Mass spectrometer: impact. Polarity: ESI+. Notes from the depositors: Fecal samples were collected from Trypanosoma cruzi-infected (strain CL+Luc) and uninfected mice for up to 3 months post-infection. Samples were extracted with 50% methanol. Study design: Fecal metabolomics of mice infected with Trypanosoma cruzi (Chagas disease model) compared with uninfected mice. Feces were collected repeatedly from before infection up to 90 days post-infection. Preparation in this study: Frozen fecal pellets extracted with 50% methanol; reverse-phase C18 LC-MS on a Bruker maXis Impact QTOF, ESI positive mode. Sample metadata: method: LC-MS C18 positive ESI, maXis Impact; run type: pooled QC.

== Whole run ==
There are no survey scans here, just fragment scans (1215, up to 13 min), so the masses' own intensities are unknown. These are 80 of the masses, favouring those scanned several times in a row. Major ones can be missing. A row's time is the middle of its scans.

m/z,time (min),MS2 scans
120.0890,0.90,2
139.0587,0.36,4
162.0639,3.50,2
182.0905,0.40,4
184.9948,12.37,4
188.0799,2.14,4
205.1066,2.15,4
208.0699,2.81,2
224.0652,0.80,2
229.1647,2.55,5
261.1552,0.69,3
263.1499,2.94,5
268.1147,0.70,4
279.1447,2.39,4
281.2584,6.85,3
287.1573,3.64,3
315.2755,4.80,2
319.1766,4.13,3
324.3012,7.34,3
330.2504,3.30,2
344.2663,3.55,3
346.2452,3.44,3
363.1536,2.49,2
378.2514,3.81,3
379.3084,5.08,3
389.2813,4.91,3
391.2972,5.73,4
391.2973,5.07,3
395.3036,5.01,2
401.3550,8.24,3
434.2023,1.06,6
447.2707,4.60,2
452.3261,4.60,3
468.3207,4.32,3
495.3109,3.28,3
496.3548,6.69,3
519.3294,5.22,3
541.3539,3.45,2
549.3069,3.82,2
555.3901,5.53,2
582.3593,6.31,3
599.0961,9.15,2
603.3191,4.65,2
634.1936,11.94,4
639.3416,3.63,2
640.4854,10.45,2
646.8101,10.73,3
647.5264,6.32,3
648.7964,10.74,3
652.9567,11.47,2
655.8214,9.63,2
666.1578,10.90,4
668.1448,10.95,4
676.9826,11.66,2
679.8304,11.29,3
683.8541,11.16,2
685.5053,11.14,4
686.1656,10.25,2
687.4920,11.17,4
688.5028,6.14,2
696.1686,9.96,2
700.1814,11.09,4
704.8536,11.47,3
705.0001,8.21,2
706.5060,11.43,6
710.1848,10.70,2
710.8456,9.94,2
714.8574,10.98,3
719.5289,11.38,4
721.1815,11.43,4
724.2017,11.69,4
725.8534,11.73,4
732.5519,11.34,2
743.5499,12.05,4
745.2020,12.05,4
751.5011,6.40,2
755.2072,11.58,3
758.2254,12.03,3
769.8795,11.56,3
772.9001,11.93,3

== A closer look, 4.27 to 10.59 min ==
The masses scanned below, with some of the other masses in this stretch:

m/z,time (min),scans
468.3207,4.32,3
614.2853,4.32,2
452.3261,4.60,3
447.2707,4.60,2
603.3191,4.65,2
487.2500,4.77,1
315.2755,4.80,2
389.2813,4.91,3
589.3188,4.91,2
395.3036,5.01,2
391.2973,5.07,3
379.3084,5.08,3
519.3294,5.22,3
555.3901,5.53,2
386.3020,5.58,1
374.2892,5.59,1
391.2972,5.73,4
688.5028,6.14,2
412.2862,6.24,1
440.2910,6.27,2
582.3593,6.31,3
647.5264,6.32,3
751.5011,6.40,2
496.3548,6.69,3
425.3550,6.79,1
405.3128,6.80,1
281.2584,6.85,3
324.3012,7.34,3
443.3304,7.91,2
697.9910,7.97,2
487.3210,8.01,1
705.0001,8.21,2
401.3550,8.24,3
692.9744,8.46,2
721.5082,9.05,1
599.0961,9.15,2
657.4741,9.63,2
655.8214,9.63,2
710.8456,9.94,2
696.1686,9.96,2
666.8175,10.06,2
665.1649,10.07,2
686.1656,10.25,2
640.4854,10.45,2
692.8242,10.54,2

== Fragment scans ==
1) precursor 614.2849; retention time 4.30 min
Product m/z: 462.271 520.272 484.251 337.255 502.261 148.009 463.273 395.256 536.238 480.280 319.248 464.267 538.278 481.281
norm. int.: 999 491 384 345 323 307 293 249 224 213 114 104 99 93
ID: Ion formula probably C33H41N3NaO7+. This ion alone may not settle the call. (p = 0.80).
Peak formulas, by exact mass: 480.280 = C29H38NO5+ loss of C4H3N2NaO2 | 536.238 = C27H35N3NaO7+ loss of C6H6

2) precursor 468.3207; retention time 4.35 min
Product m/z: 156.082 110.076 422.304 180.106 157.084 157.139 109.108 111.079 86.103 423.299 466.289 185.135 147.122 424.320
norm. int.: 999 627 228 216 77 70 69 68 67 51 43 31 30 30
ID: Ion formula probably C28H42N3O3+. A better scan would help confirm this.

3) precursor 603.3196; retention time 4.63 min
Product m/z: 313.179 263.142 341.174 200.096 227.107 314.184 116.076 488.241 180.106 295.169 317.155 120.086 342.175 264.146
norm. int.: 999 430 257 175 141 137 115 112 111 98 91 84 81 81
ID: Ion C34H43N4O6+, likely [M+H]+ of C34H42N4O6; structure open. A better scan would help confirm this. (p = 0.75).
Peak formulas, by exact mass: 227.107 = C15H15O2+ | 263.142 = C14H19N2O3+ | 317.155 = C22H21O2+ | 488.241 = C32H30N3O2+

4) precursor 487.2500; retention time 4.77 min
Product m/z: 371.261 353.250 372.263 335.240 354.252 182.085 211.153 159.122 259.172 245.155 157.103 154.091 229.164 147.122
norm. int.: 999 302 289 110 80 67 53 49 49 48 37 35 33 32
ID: Formula candidates: C23H39N2O7S+, score 0.10.

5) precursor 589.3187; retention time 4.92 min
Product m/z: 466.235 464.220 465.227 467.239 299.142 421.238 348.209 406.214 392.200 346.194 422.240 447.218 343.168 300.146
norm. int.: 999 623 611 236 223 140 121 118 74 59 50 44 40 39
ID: Formula candidates: C37H41N4O3+, score 0.09.

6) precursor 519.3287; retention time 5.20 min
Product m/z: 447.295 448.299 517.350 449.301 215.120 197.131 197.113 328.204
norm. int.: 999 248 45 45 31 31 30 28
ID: Formula candidates: C25H47N2O9+, score 0.13.

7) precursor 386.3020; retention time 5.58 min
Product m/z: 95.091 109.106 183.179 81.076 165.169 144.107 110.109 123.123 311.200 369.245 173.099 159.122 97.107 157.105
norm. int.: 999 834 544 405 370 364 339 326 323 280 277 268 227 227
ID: Unassigned.

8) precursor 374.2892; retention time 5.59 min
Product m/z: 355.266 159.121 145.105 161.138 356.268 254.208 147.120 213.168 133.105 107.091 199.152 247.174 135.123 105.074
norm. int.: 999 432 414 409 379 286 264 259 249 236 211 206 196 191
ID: Ion formula probably C20H40NO5+. This ion alone may not settle the call. Much of the strong signal is not assigned to this ion.

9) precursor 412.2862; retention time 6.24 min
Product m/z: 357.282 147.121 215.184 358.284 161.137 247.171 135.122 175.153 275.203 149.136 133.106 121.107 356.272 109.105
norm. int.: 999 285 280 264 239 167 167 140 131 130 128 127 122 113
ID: Ion formula probably C26H38NO3+. The call may need more than this one scan.

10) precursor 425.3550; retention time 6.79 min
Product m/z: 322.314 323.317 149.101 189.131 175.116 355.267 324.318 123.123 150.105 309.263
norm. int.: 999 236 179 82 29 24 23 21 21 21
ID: Formula candidates: C28H45N2O+, score 0.18.

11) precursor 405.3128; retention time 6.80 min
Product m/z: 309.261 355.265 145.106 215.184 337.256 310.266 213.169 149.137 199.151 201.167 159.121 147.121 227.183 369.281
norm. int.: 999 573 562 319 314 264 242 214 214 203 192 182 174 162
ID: Ion formula probably C27H42NaO+. This ion alone may not settle the call. Much of the strong signal is not assigned to this ion.

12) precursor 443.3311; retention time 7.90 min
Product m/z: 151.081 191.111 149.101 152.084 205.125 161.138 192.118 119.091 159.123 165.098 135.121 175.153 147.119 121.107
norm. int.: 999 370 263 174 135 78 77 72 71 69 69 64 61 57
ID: Formula candidates: C24H47N2O3S+, score 0.23.

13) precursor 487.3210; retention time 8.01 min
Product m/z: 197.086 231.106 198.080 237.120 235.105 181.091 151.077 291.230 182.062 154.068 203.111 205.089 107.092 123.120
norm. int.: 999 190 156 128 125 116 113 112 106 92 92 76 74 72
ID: Formula candidates: C25H47N2O5S+, score 0.11.

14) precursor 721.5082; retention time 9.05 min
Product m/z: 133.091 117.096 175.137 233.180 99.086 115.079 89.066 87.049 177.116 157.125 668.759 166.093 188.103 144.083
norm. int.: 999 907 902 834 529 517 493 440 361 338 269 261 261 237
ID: Fragments with one fitting formula: 157.125 C9H17O2+, 144.083 C10H10N+.

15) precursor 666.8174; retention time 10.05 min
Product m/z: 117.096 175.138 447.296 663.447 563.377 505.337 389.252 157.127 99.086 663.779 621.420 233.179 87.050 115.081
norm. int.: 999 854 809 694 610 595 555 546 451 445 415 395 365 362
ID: Likely inorganic or metal-containing ion. A better scan would help confirm this. (p = 0.74)

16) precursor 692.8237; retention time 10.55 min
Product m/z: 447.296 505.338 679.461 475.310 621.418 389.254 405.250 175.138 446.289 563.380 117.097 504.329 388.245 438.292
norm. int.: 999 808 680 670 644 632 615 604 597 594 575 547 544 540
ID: Likely inorganic or metal-containing ion. A better scan would help confirm this. (p = 0.69)

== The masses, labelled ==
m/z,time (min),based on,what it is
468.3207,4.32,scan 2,tentatively C28H42N3O3+
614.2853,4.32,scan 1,tentatively C33H41N3NaO7+
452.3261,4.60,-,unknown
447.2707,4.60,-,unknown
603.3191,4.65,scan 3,probably C34H42N4O6 [M+H]+
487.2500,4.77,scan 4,unknown
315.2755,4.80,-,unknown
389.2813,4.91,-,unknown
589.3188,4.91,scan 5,unknown
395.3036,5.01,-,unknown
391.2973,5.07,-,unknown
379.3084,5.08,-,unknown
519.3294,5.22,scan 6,unknown
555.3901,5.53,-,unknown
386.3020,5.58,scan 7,unknown
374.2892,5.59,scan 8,tentatively C20H40NO5+ (the spectrum may be mixed)
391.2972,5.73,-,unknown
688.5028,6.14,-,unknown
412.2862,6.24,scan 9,tentatively C26H38NO3+
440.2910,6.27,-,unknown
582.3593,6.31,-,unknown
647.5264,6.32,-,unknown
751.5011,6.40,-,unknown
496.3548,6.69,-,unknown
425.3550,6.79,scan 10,unknown
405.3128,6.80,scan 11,tentatively C27H42NaO+ (the spectrum may be mixed)
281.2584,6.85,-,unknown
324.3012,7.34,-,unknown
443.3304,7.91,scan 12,unknown
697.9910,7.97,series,"likely a PEG-type polymer or detergent, in a series with steps of C2H4O"
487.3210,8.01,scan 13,unknown
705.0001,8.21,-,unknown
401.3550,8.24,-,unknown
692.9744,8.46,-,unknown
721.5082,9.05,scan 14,unknown
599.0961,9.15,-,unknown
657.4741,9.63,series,"likely a PEG-type polymer or detergent, in a series with steps of C2H4O"
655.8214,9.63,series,"likely a PEG-type polymer or detergent, in a series with steps of C2H4O"
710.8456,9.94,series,"likely a PEG-type polymer or detergent, in a series with steps of C2H4O"
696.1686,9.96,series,"likely a PEG-type polymer or detergent, in a series with steps of C2H4O"
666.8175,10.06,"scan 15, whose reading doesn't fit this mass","likely a PEG-type polymer or detergent, in a series with steps of C2H4O"
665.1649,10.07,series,"likely a PEG-type polymer or detergent, in a series with steps of C2H4O"
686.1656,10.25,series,"likely a PEG-type polymer or detergent, in a series with steps of C2H4O"
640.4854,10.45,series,"likely a PEG-type polymer or detergent, in a series with steps of C2H4O"
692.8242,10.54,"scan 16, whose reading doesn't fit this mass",unknown